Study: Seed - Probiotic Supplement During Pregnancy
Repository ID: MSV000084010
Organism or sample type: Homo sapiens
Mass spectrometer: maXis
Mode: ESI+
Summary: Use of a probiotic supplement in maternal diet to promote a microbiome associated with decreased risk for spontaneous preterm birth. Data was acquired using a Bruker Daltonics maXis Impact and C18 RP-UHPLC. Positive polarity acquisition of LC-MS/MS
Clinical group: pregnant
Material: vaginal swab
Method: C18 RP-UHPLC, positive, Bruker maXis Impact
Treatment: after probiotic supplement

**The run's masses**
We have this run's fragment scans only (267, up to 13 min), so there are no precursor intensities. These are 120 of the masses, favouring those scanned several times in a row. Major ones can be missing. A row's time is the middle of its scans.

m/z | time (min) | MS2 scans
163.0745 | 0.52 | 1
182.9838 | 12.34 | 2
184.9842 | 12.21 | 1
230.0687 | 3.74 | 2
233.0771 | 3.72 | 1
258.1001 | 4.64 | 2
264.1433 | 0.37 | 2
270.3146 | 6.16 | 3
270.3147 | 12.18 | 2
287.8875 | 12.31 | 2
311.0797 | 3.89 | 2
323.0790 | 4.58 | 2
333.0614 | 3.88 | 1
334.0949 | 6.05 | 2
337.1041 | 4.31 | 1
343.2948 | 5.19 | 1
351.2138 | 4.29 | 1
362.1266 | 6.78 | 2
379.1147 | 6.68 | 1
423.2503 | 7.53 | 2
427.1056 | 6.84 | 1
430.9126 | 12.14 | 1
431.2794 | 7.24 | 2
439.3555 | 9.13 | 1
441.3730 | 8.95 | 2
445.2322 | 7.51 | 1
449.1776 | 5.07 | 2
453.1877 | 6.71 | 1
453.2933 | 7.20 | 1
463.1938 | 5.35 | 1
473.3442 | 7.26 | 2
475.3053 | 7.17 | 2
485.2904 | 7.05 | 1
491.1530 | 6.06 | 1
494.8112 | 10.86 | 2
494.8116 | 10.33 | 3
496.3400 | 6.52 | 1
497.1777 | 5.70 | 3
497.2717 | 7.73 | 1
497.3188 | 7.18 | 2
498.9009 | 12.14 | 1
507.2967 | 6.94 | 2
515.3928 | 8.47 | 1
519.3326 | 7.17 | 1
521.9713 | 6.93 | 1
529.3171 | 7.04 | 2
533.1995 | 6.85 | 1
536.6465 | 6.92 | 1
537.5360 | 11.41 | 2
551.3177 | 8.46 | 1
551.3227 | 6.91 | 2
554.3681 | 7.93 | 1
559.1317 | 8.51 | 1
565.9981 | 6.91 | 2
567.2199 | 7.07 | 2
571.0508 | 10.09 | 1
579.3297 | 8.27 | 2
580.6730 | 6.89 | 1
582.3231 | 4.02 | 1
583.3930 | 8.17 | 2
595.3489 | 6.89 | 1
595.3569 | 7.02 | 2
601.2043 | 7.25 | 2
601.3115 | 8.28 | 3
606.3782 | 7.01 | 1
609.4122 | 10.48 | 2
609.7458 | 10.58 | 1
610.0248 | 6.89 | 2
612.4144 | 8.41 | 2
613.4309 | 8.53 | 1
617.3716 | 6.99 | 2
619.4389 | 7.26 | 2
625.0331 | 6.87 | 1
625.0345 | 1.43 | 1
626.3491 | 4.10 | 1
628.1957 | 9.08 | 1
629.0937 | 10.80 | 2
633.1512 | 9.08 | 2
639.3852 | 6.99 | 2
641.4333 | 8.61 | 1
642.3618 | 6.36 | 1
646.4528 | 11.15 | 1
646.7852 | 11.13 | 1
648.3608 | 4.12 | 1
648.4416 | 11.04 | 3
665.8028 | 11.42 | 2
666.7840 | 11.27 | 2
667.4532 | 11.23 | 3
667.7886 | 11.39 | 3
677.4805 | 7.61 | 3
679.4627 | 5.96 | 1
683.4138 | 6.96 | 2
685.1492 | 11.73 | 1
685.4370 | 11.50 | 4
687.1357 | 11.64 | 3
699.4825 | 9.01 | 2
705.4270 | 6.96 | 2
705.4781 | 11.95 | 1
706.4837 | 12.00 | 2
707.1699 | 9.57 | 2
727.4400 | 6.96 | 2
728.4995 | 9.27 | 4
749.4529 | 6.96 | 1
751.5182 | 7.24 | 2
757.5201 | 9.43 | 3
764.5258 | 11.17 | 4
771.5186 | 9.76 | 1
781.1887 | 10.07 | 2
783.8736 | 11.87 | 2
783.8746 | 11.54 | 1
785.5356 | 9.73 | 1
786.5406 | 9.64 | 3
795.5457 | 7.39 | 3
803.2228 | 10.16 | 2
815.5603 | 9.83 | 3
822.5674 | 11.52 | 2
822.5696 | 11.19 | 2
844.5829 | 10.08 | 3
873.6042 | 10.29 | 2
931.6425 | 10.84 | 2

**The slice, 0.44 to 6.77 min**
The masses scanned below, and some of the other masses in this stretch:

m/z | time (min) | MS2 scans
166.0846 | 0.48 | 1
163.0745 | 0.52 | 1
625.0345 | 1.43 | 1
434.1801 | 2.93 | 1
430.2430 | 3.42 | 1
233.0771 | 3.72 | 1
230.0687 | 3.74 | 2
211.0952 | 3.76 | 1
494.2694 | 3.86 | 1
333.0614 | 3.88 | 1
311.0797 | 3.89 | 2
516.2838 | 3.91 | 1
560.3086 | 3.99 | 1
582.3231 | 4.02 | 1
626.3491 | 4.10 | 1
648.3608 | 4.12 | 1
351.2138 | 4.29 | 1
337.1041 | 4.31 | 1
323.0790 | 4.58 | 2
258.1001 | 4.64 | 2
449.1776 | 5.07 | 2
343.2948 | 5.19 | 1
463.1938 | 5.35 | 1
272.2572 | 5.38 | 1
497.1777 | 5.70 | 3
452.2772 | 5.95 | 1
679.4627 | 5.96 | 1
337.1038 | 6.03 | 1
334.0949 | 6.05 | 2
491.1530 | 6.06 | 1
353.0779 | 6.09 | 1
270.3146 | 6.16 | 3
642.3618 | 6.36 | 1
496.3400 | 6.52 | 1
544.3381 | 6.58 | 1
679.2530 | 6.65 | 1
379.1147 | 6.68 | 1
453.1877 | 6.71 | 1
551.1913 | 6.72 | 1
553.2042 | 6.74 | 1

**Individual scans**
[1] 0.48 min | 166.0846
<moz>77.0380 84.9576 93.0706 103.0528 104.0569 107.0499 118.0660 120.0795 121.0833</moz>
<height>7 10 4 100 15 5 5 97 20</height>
Likely formula C9H11NO2 ([M+H]+, ion C9H12NO2+).
Peaks:
  m/z 120.0795 C8H10N+
  m/z 118.0660 C8H8N+
  m/z 107.0499 C7H7O+
  m/z 103.0528 C8H7+
  m/z 93.0706 C7H9+
  m/z 77.0380 C6H5+
Chance of each structure for C9H11NO2 [M+H]+:
  Phenylalanine, NC(Cc1ccccc1)C(=O)O (0.29)
  not listed (0.71)

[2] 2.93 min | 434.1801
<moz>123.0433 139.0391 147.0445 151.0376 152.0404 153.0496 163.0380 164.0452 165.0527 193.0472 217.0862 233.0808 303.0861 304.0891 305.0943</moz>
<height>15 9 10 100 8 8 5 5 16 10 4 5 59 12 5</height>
Best ion formula, uncertain: C22H28NO8+.
Peaks:
  m/z 303.0861 C16H15O6+
  m/z 233.0808 C13H13O4+
  m/z 217.0862 C13H13O3+
  m/z 163.0380 C9H7O3+
  m/z 151.0376 C8H7O3+
  m/z 147.0445 C9H7O2+
  m/z 139.0391 C7H7O3+
  m/z 123.0433 C7H7O2+

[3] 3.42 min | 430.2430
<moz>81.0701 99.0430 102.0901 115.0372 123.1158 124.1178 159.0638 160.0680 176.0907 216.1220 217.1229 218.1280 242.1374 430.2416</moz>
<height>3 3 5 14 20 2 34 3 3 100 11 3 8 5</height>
Likely COC(=O)CCC(=O)OCCN1C(C)(C)CC(OC(=O)CCC(=O)OC)CC1(C)C (C21H35NO8, [M+H]+). Class: Carboxylic acids and derivatives.
Peaks:
  m/z 430.2416 precursor
  m/z 242.1374 C12H20NO4+
  m/z 216.1220 C10H18NO4+
  m/z 159.0638 C7H11O4+ from *CCOC(=O)CCC(=O)OC
  m/z 123.1158 C9H15+
  m/z 102.0901 C5H12NO+
Chance of each structure for C21H35NO8 [M+H]+:
  COC(=O)CCC(=O)OCCN1C(C)(C)CC(OC(=O)CCC(=O)OC)CC1(C)C (0.78)
  not listed (0.22)

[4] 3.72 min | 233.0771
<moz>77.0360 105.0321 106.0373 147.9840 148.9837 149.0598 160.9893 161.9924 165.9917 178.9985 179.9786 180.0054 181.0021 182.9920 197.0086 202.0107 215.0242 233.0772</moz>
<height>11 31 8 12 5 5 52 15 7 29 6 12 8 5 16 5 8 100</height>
Ion formula C11H14NaO4+; adduct and structure open.

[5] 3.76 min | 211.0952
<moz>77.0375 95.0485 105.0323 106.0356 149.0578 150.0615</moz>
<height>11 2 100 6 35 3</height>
Likely 2-(2-Hydroxyethoxy)ethyl benzoate, O=C(OCCOCCO)c1ccccc1 (C11H14O4, [M+H]+). Class: Benzene and substituted derivatives.
Peaks:
  m/z 105.0323 C7H5O+ benzoyl
  m/z 77.0375 C6H5+ phenyl
Chance of each structure for C11H14O4 [M+H]+:
  2-(2-Hydroxyethoxy)ethyl benzoate, O=C(OCCOCCO)c1ccccc1 (0.75)
  not listed (0.25)

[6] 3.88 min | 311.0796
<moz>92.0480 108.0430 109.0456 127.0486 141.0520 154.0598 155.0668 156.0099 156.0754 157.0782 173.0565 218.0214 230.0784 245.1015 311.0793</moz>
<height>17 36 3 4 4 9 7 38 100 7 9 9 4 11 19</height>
Likely Sulfadimethoxine, COc1cc(NS(=O)(=O)c2ccc(N)cc2)nc(OC)n1 (C12H14N4O4S, [M+H]+).
Peaks:
  m/z 311.0793 precursor
  m/z 245.1015 C12H13N4O2+
  m/z 173.0565 C6H9N2O4+
  m/z 156.0754 C6H10N3O2+ from *Nc1cc(OC)nc(OC)n1
  m/z 154.0598 C6H8N3O2+ from *Nc1cc(OC)nc(OC)n1
  m/z 127.0486 C5H7N2O2+
  m/z 92.0480 C6H6N+ from *c1ccc(N)cc1
Chance of each structure for C12H14N4O4S [M+H]+:
  Sulfadimethoxine, COc1cc(NS(=O)(=O)c2ccc(N)cc2)nc(OC)n1 (0.79)
  sulphamoprine, COc1cc(OC)nc(NS(=O)(=O)c2ccc(N)cc2)n1 (0.09)
  Sulfadoxine, COc1ncnc(NS(=O)(=O)c2ccc(N)cc2)c1OC (0.05)
  not listed (0.07)

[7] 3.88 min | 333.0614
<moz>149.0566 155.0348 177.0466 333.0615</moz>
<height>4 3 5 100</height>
Elutes with scan 6, and the two masses fit one molecule, C12H14N4O4S, as [M+H]+ there and [M+Na]+ here. Tentatively Sulfadimethoxine, COc1cc(NS(=O)(=O)c2ccc(N)cc2)nc(OC)n1 (C12H14N4O4S, [M+Na]+). Class: Benzene and substituted derivatives. Another ion of the same compound would help confirm this.

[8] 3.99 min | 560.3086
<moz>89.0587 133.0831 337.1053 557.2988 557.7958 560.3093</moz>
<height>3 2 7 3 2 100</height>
Ion formula C27H46NO11+; adduct and structure open. This scan alone may not settle the call.

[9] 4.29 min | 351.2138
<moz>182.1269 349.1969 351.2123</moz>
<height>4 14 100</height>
Best ion formula, uncertain: C18H32NaO5+. This scan alone may not settle the call.

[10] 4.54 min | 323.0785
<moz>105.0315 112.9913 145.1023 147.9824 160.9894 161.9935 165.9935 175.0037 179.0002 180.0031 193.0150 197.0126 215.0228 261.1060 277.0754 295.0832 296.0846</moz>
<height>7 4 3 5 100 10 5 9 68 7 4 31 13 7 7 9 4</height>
Likely metal adduct ion.

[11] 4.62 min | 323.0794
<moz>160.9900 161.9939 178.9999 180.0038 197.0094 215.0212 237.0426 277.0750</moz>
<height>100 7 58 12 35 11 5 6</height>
Likely metal adduct ion.

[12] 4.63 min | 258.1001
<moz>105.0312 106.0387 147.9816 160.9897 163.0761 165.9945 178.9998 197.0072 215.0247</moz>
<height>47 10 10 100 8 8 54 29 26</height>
Likely metal adduct ion.

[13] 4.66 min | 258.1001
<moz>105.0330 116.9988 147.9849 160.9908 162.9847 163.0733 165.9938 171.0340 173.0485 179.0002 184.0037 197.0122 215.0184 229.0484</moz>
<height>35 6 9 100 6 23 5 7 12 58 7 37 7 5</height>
Likely metal adduct ion.

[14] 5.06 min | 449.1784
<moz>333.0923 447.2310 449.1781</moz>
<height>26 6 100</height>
Best ion formula, uncertain: C21H30NaO9+. This scan alone may not settle the call.
Peaks:
  m/z 449.1781 precursor
  m/z 333.0923 C15H18NaO7+

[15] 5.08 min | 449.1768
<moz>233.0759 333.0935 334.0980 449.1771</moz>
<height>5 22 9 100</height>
Best ion formula, uncertain: C21H30NaO9+. This scan alone may not settle the call.
Peaks:
  m/z 449.1771 precursor
  m/z 333.0935 C15H18NaO7+

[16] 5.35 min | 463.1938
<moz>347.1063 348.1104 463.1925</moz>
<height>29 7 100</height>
Best ion formula, uncertain: C22H32NaO9+. This scan alone may not settle the call.

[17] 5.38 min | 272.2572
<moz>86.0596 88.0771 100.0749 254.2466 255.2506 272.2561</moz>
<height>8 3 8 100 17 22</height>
Likely formula C16H33NO2 ([M+H]+, ion C16H34NO2+).
Peaks:
  m/z 272.2561 precursor
  m/z 254.2466 C16H32NO+
  m/z 100.0749 C5H10NO+
  m/z 86.0596 C4H8NO+
Chance of each structure for C16H33NO2 [M+H]+:
  CCCCCCCCCCCCN1CCOC(O)C1 (in silico) (0.11)
  not listed (0.89)

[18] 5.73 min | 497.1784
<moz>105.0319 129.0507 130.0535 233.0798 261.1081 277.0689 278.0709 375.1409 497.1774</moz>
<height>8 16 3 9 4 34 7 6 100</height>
Likely formula C25H30O9 ([M+Na]+, ion C25H30NaO9+). Class: Benzene and substituted derivatives.
Peaks:
  m/z 497.1774 precursor
  m/z 261.1081 C13H18NaO4+
  m/z 129.0507 C4H10NaO3+

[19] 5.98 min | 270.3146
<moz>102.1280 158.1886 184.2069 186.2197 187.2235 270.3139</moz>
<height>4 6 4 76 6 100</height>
Ion formula C18H40N+; adduct and structure open. This scan alone may not settle the call.

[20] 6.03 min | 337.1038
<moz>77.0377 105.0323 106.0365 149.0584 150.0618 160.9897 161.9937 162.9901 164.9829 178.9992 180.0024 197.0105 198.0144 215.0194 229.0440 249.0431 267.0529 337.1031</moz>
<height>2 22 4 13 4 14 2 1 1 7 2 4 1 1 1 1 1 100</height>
Likely Diethylene glycol dibenzoate, O=C(OCCOCCOC(=O)c1ccccc1)c1ccccc1 (C18H18O5, [M+Na]+).
Chance of each structure for C18H18O5 [M+Na]+:
  Diethylene glycol dibenzoate, O=C(OCCOCCOC(=O)c1ccccc1)c1ccccc1 (0.86)
  not listed (0.14)

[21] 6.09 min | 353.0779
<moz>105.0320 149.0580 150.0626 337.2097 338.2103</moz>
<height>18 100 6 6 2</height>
Elutes with scan 20, and together they fit one molecule, C18H18O5, as [M+Na]+ there and [M+K]+ here. The ion is then C18H18KO5+.

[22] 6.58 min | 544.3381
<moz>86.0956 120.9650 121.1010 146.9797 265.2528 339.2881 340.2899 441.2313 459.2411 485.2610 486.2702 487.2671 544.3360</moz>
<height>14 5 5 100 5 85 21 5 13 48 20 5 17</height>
Ion formula C26H52NNaO7P+; adduct and structure open. Class: Glycerophospholipids.
Peaks:
  m/z 544.3360 precursor
  m/z 485.2610 C23H43NaO7P+
  m/z 121.1010 C9H13+
  m/z 86.0956 C5H12N+

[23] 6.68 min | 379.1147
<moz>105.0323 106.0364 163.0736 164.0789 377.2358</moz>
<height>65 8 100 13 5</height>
Likely formula C20H20O6 ([M+Na]+, ion C20H20NaO6+). Class: Benzene and substituted derivatives.
Peaks:
  m/z 163.0736 C8H12NaO2+
Chance of each structure for C20H20O6 [M+Na]+:
  CC(COC(=O)C(C)OC(=O)c1ccccc1)OC(=O)c1ccccc1 (in silico) (0.06)
  CC(COC(=O)c1ccccc1)OC(=O)C(C)OC(=O)c1ccccc1 (in silico) (0.04)
  not listed (0.90)

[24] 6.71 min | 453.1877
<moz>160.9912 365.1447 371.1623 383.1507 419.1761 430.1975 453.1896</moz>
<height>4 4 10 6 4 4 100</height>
Best ion formula, uncertain: C24H30NaO7+. This scan alone may not settle the call.

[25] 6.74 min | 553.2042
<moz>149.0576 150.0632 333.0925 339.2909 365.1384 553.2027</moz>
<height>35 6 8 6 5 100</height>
Likely formula C28H34O10 ([M+Na]+, ion C28H34NaO10+). This scan alone may not settle the call.
Peaks:
  m/z 553.2027 precursor
  m/z 333.0925 C15H18NaO7+
  m/z 149.0576 C7H10NaO2+
Chance of each structure for C28H34O10 [M+Na]+:
  bis[2-(2-benzoyloxyethoxy)ethyl] hexanedioate, O=C(CCCCC(=O)OCCOCCOC(=O)c1ccccc1)OCCOCCOC(=O)c1ccccc1 (0.26)
  not listed (0.74)

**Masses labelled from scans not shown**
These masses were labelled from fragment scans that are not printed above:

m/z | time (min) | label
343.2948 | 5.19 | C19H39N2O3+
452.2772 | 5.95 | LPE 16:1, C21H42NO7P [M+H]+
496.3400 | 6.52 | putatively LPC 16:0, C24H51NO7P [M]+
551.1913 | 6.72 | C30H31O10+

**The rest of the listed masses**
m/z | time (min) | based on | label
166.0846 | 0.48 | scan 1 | probably C9H11NO2 [M+H]+
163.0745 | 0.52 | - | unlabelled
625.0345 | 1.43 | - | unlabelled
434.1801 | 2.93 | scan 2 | tentatively C22H28NO8+
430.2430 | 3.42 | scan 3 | likely COC(=O)CCC(=O)OCCN1C(C)(C)CC(OC(=O)CCC(=O)OC)CC1(C)C, C21H35NO8 [M+H]+, usually a lab contaminant
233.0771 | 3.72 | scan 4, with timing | probably [M+Na]+ of the molecule that gives 211.0952 (likely 2-(2-Hydroxyethoxy)ethyl benzoate), usually a lab contaminant
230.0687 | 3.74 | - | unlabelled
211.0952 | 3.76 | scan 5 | likely 2-(2-Hydroxyethoxy)ethyl benzoate, C11H14O4 [M+H]+, usually a lab contaminant
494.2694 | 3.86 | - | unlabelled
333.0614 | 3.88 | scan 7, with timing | probably [M+Na]+ of the molecule that gives 311.0797 (likely Sulfadimethoxine), often an added standard
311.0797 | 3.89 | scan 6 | likely Sulfadimethoxine, C12H14N4O4S [M+H]+, often an added standard
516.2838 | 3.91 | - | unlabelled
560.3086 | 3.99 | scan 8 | probably C27H46NO11+
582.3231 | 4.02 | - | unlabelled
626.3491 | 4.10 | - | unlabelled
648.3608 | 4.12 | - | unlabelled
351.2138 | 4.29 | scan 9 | tentatively C18H32NaO5+
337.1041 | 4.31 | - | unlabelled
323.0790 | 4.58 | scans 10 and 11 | probably a metal adduct ion
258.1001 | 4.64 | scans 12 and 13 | probably a metal adduct ion
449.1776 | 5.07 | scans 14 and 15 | tentatively C21H30NaO9+
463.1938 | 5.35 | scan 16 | tentatively C22H32NaO9+
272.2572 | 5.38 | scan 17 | probably C16H33NO2 [M+H]+
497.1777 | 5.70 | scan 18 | probably C25H30O9 [M+Na]+
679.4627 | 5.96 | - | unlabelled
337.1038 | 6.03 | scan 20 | likely Diethylene glycol dibenzoate, C18H18O5 [M+Na]+, usually a lab contaminant
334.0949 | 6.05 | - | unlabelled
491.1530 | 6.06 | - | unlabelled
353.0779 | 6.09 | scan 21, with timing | probably [M+K]+ of the molecule that gives 337.1038 (likely Diethylene glycol dibenzoate), usually a lab contaminant
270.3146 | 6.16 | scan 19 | probably C18H40N+
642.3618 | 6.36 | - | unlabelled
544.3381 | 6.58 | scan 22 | C26H52NNaO7P+
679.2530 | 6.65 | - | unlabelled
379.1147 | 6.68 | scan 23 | probably C20H20O6 [M+Na]+
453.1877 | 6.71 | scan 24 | tentatively C24H30NaO7+
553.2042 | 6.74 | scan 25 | probably C28H34O10 [M+Na]+

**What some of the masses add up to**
- At 3.76 min, 2 masses probably come from one molecule, likely 2-(2-Hydroxyethoxy)ethyl benzoate (C11H14O4), usually a lab contaminant: 211.0952 [M+H]+ and 233.0771 [M+Na]+.
- At 3.89 min, 2 masses probably come from one molecule, likely Sulfadimethoxine (C12H14N4O4S), often an added standard: 311.0797 [M+H]+ and 333.0614 [M+Na]+.
- At 6.03 min, 2 masses probably come from one molecule, likely Diethylene glycol dibenzoate (C18H18O5), usually a lab contaminant: 337.1038 [M+Na]+ and 353.0779 [M+K]+.